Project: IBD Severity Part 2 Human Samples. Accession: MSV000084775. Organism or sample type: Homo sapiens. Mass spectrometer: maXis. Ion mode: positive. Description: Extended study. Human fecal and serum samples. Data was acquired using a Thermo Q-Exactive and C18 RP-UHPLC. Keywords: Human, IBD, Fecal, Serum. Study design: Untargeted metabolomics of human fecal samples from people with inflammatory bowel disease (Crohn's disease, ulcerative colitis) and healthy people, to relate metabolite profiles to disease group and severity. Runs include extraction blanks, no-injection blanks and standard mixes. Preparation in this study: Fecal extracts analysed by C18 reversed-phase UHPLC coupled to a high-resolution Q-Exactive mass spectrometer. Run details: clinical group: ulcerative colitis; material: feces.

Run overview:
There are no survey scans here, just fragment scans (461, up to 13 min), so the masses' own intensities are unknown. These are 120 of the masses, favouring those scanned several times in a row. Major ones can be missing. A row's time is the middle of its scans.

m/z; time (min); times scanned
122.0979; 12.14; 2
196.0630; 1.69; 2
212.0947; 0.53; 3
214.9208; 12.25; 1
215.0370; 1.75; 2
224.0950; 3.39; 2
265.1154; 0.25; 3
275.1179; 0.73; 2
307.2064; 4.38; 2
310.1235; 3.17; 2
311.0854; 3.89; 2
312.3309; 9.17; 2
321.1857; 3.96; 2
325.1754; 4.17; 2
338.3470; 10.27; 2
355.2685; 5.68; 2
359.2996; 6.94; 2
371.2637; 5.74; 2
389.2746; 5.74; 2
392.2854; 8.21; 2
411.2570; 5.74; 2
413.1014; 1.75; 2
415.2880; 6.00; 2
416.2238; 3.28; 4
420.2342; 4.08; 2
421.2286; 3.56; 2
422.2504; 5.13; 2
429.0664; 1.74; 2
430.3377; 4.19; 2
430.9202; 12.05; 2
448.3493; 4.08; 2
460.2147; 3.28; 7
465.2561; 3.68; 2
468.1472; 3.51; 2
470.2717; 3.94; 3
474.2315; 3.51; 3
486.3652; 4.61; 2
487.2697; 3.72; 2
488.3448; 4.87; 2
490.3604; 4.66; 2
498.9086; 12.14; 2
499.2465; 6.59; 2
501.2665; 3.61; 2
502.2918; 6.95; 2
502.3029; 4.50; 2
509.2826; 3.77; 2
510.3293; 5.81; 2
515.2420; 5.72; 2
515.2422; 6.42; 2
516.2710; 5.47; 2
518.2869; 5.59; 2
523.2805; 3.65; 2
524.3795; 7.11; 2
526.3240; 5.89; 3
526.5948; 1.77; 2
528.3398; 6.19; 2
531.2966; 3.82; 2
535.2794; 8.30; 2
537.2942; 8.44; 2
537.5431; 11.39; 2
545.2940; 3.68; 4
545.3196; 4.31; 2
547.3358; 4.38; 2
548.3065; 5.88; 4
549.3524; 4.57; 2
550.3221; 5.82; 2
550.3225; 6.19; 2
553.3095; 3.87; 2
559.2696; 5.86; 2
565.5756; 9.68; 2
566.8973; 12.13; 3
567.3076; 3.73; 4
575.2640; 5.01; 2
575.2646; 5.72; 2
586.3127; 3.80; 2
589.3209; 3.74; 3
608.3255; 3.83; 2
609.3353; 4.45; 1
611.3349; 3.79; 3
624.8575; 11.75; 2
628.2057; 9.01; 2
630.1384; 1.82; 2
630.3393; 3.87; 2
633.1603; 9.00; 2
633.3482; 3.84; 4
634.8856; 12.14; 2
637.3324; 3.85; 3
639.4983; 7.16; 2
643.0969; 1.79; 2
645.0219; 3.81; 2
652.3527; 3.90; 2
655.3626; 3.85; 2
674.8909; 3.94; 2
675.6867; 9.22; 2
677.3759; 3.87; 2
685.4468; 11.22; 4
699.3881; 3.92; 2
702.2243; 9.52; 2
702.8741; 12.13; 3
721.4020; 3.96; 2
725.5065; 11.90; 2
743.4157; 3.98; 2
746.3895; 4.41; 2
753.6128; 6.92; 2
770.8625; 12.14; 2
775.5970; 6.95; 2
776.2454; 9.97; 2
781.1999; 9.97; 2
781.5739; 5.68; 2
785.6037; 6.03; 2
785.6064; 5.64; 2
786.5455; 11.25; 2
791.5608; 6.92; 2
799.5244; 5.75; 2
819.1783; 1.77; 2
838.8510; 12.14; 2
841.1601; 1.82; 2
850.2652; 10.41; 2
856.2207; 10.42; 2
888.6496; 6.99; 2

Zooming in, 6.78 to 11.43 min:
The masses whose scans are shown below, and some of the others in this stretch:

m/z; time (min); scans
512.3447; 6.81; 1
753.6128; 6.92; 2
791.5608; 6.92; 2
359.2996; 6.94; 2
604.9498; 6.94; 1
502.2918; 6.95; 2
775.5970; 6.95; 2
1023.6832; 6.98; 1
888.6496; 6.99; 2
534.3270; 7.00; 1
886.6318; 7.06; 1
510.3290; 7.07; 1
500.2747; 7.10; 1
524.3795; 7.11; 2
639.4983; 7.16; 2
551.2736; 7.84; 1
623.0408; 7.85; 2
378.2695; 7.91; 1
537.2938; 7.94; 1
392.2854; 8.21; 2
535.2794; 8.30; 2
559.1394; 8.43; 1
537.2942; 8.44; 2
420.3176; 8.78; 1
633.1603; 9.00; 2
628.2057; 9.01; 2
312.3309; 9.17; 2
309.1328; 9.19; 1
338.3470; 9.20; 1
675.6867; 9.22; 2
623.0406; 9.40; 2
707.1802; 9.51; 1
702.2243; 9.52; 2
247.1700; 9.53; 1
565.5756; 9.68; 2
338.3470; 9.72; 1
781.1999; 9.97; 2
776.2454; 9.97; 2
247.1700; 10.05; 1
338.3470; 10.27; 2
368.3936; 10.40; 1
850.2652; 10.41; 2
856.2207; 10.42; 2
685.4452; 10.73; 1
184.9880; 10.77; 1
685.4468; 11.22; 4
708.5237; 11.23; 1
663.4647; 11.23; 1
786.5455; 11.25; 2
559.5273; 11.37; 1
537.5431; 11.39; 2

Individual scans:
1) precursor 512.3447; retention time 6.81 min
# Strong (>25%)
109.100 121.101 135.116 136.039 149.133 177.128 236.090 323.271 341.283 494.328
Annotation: Likely formula C31H45NO5 ([M+H]+, ion C31H46NO5+). (p = 0.81). Class: Steroids and steroid derivatives. This scan alone may not settle the call.
Structure candidates for C31H45NO5 [M+H]+, most likely first: CC(CCC(=O)Nc1ccc(O)c(C(=O)O)c1)C1CCC2C3CCC4CC(O)CCC4(C)C3CCC12C (in silico): 0.14; CC(CCC(=O)Nc1ccc(O)c(C(=O)O)c1)C1CCC2C3C(O)CC4CCCCC4(C)C3CCC12C: 0.03; none of these: 0.83

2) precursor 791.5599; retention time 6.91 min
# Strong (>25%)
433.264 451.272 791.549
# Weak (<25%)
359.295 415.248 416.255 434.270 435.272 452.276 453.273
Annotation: Composition C48H80KO6+; not identified further. This ion alone may not settle the call. Some main peaks are unassigned, so the spectrum may be mixed.

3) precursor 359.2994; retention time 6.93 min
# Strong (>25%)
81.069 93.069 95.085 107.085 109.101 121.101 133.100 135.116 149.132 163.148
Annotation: Ion formula probably C24H39O2+. This scan alone may not settle the call. (p = 0.86).
Structure candidates for C24H40O3 [M+H-H2O]+, most likely first: Lithocholic acid, CC(CCC(=O)O)C1CCC2C3CCC4CC(O)CCC4(C)C3CCC12C: 0.39; CC(CCC(=O)O)C1CCC2C3CCC4CCCC(O)C4(C)C3CCC12C: 0.03; CC(CCC1CCC2C3CCC4CC(O)CCC4(C)C3CCC12C)C(=O)O: 0.03; none of these: 0.55

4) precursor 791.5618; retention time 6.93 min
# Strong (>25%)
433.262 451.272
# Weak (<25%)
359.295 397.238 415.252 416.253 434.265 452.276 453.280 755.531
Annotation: Composition C48H80KO6+; not identified further. This ion alone may not settle the call.

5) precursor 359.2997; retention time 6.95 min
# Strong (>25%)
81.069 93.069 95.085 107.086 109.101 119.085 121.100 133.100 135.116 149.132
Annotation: Tentatively Lithocholic acid, CC(CCC(=O)O)C1CCC2C3CCC4CC(O)CCC4(C)C3CCC12C (C24H40O3, [M+H-H2O]+). (p = 0.60). Class: Steroids and steroid derivatives.
Structure candidates for C24H40O3 [M+H-H2O]+, most likely first: Lithocholic acid, CC(CCC(=O)O)C1CCC2C3CCC4CC(O)CCC4(C)C3CCC12C: 0.60; CC(CCC(=O)O)C1CCC2C3CCC4CCCC(O)C4(C)C3CCC12C: 0.04; 7alpha-Hydroxy-5beta-cholan-24-oic Acid, CC(CCC(=O)O)C1CCC2C3C(O)CC4CCCCC4(C)C3CCC12C: 0.03; none of these: 0.33

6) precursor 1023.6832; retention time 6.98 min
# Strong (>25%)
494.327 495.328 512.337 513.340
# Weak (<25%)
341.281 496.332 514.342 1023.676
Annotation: Ion formula probably C62H91N2O10+. (p = 0.90). Class: Steroids and steroid derivatives.
Structure candidates for C31H45NO5 [2M+H]+, most likely first: CC(CCC(=O)Nc1ccc(O)c(C(=O)O)c1)C1CCC2C3CCC4CC(O)CCC4(C)C3CCC12C (in silico): 0.19; none of these: 0.81

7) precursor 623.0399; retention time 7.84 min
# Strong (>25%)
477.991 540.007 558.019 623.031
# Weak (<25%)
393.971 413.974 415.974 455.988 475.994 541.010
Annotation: Likely inorganic or metal-containing ion. This scan alone may not settle the call. (p = 0.75)

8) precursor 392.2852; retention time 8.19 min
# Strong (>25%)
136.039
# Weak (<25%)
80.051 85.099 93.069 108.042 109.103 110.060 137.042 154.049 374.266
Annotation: Likely 5-(hexadecanoylamino)-2-hydroxybenzoic acid, CCCCCCCCCCCCCCCC(=O)Nc1ccc(O)c(C(=O)O)c1 or a close isomer (C23H37NO4, [M+H]+). (p = 0.74) Class: Benzene and substituted derivatives.

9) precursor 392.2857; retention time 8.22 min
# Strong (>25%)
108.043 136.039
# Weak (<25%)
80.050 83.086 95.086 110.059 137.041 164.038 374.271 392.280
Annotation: Likely 5-(hexadecanoylamino)-2-hydroxybenzoic acid, CCCCCCCCCCCCCCCC(=O)Nc1ccc(O)c(C(=O)O)c1 or a close isomer (C23H37NO4, [M+H]+). (p = 0.74) Class: Benzene and substituted derivatives.

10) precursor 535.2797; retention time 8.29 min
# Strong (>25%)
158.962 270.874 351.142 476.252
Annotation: Likely siloxane background ion. This scan alone may not settle the call. (p = 0.89)

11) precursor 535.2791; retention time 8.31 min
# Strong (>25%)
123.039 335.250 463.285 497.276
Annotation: Likely siloxane background ion. This scan alone may not settle the call. (p = 0.88)

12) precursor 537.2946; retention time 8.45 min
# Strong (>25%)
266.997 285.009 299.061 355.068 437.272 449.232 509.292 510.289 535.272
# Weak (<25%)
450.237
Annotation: Likely siloxane background ion. (p = 0.95)

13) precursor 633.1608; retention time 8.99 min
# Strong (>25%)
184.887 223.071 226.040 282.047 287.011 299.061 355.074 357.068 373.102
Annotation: Likely siloxane background ion. This scan alone may not settle the call. (p = 0.92)

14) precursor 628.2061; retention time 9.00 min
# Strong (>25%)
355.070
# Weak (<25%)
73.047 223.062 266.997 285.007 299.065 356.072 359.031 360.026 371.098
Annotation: Likely siloxane background ion. (p = 0.95)

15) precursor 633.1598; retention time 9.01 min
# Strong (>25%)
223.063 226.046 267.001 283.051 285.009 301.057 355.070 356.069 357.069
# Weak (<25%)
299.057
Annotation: Likely siloxane background ion. This scan alone may not settle the call. (p = 0.92)

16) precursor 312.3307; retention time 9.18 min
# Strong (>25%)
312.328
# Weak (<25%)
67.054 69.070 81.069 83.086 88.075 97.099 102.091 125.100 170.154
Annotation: Ion formula probably C20H42NO+. This scan alone may not settle the call. (p = 0.74)

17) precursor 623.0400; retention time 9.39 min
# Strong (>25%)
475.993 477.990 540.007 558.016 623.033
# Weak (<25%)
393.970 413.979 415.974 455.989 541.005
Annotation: Likely inorganic or metal-containing ion. This scan alone may not settle the call. (p = 0.75)

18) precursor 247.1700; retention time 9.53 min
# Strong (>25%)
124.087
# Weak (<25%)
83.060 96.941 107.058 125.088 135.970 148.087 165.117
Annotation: Ion formula probably C12H19N6+. (p = 0.74)

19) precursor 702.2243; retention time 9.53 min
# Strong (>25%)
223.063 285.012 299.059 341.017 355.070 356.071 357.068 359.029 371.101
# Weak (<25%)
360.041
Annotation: Likely siloxane background ion. (p = 0.95)

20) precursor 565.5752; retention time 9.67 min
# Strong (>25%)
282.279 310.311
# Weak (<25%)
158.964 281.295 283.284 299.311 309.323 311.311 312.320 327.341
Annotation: Likely N-[2-(hexadecanoylamino)ethyl]octadecanamide, CCCCCCCCCCCCCCCCCC(=O)NCCNC(=O)CCCCCCCCCCCCCCC or a close isomer (C36H72N2O2, [M+H]+). (p = 0.73) Class: Fatty Acyls.

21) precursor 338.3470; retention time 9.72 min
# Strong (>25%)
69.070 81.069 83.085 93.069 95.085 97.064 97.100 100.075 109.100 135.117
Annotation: Likely formula C22H43NO ([M+H]+, ion C22H44NO+). This scan alone may not settle the call. (p = 0.81)

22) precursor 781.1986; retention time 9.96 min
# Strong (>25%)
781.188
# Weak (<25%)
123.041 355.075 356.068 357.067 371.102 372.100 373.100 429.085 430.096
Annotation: Likely siloxane background ion. This scan alone may not settle the call. (p = 0.93)

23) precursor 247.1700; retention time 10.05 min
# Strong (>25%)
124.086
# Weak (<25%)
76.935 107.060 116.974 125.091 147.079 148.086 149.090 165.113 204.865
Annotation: Ion formula probably C12H19N6+. (p = 0.74)

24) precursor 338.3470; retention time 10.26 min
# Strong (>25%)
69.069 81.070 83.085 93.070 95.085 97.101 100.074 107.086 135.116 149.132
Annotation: Likely formula C22H43NO ([M+H]+, ion C22H44NO+). This scan alone may not settle the call. (p = 0.75)

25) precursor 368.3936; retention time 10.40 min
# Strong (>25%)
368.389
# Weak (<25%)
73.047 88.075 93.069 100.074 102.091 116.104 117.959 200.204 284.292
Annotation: Ion formula probably C24H50NO+. This scan alone may not settle the call. (p = 0.64)

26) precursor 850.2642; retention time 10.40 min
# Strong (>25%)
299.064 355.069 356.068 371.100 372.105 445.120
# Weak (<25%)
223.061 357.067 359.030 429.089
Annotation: Likely siloxane background ion. (p = 0.95)

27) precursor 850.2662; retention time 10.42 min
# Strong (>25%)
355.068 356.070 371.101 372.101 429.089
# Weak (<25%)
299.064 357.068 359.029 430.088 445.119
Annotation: Likely siloxane background ion. (p = 0.95)

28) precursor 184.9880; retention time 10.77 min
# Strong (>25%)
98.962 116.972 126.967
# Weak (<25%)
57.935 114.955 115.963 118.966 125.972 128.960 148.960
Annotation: Likely inorganic or metal-containing ion. (p = 0.80)

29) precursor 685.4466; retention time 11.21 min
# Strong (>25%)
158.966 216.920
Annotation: Composition C42H63NaO4P+; not identified further. This ion alone may not settle the call.

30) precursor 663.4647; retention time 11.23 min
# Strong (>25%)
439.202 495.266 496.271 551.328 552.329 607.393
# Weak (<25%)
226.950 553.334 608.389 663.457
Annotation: [M+H]+ of C42H63O4P, probably Tris(2,4-di-tert-butylphenyl)phosphate, CC(C)(C)c1ccc(OP(=O)(Oc2ccc(C(C)(C)C)cc2C(C)(C)C)Oc2ccc(C(C)(C)C)cc2C(C)(C)C)c(C(C)(C)C)c1. (p = 0.82). Class: Organic phosphoric acids and derivatives.
Structure candidates for C42H63O4P [M+H]+, most likely first: Tris(2,4-di-tert-butylphenyl)phosphate, CC(C)(C)c1ccc(OP(=O)(Oc2ccc(C(C)(C)C)cc2C(C)(C)C)Oc2ccc(C(C)(C)C)cc2C(C)(C)C)c(C(C)(C)C)c1: 0.82; none of these: 0.18

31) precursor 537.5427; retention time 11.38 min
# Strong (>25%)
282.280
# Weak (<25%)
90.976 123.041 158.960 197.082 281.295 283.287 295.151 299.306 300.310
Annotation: Tentatively N-[2-(hexadecanoylamino)ethyl]hexadecanamide, CCCCCCCCCCCCCCCC(=O)NCCNC(=O)CCCCCCCCCCCCCCC or a related isomer (C34H68N2O2, [M+H]+). (p = 0.60) Class: Fatty Acyls.

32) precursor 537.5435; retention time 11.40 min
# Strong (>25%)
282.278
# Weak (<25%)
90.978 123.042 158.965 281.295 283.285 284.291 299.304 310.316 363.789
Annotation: Tentatively N-[2-(hexadecanoylamino)ethyl]hexadecanamide, CCCCCCCCCCCCCCCC(=O)NCCNC(=O)CCCCCCCCCCCCCCC or a related isomer (C34H68N2O2, [M+H]+). (p = 0.60) Class: Fatty Acyls.

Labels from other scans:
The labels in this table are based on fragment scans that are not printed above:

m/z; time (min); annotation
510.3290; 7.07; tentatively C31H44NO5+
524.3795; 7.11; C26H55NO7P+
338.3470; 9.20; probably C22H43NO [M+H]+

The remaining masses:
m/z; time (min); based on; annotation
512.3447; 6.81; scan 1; probably C31H45NO5 [M+H]+
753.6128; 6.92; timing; probably [2M+H]+ of the molecule that gives 359.2996 (tentatively Lithocholic acid)
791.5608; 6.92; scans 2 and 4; probably C48H80KO6+ (the spectrum may be mixed)
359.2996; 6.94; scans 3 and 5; tentatively Lithocholic acid, C24H40O3 [M+H-H2O]+
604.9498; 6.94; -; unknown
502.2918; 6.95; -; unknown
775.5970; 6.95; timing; probably [2M+Na]+ of the molecule that gives 359.2996 (tentatively Lithocholic acid)
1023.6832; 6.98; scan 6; tentatively C62H91N2O10+
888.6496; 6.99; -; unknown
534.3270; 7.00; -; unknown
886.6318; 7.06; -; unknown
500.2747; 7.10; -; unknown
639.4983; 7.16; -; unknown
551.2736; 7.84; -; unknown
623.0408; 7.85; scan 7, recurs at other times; probably an inorganic or metal-containing ion (perhaps background, or a peak's tail)
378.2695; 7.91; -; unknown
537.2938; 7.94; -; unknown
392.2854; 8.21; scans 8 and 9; likely 5-(hexadecanoylamino)-2-hydroxybenzoic acid or an isomer, C23H37NO4 [M+H]+
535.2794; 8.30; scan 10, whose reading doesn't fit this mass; unknown
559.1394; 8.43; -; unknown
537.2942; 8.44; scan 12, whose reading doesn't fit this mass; unknown
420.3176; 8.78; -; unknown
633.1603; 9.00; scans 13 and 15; probably a siloxane background ion
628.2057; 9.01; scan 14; probably a siloxane background ion
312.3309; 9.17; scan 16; tentatively C20H42NO+
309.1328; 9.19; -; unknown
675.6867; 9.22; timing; probably [2M+H]+ of the molecule that gives 338.3470 (C22H43NO)
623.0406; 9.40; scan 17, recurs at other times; probably an inorganic or metal-containing ion (perhaps background, or a peak's tail)
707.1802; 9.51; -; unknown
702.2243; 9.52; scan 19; probably a siloxane background ion
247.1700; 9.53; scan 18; tentatively C12H19N6+
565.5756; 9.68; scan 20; likely N-[2-(hexadecanoylamino)ethyl]octadecanamide or an isomer, C36H72N2O2 [M+H]+, usually a lab contaminant
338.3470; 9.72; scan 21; probably C22H43NO [M+H]+
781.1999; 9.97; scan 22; probably a siloxane background ion
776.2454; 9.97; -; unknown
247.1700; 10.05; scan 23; tentatively C12H19N6+
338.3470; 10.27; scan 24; probably C22H43NO [M+H]+
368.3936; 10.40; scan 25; tentatively C24H50NO+
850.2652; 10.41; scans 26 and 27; probably a siloxane background ion
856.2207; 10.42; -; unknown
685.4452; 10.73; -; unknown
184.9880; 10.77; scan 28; probably an inorganic or metal-containing ion
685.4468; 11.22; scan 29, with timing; probably [M+Na]+ of the molecule that gives 663.4647 (likely Tris(2,4-di-tert-butylphenyl)phosphate), usually a lab contaminant
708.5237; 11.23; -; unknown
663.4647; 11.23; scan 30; likely Tris(2,4-di-tert-butylphenyl)phosphate, C42H63O4P [M+H]+, usually a lab contaminant
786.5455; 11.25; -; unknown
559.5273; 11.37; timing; probably [M+Na]+ of the molecule that gives 537.5431 (tentatively N-[2-(hexadecanoylamino)ethyl]hexadecanamide or an isomer), usually a lab contaminant
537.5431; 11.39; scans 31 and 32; tentatively N-[2-(hexadecanoylamino)ethyl]hexadecanamide or an isomer, C34H68N2O2 [M+H]+, usually a lab contaminant

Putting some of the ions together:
- At 6.94 min, 3 masses probably come from one molecule, tentatively Lithocholic acid (C24H40O3): 359.2996 [M+H-H2O]+, 753.6128 [2M+H]+ and 775.5970 [2M+Na]+.
- At 9.20 min, 2 masses probably come from one molecule, C22H43NO: 338.3470 [M+H]+ and 675.6867 [2M+H]+.
- At 11.23 min, 2 masses probably come from one molecule, likely Tris(2,4-di-tert-butylphenyl)phosphate (C42H63O4P), usually a lab contaminant: 663.4647 [M+H]+ and 685.4468 [M+Na]+.
- At 11.39 min, 2 masses probably come from one molecule, tentatively N-[2-(hexadecanoylamino)ethyl]hexadecanamide or an isomer (C34H68N2O2), usually a lab contaminant: 537.5431 [M+H]+ and 559.5273 [M+Na]+.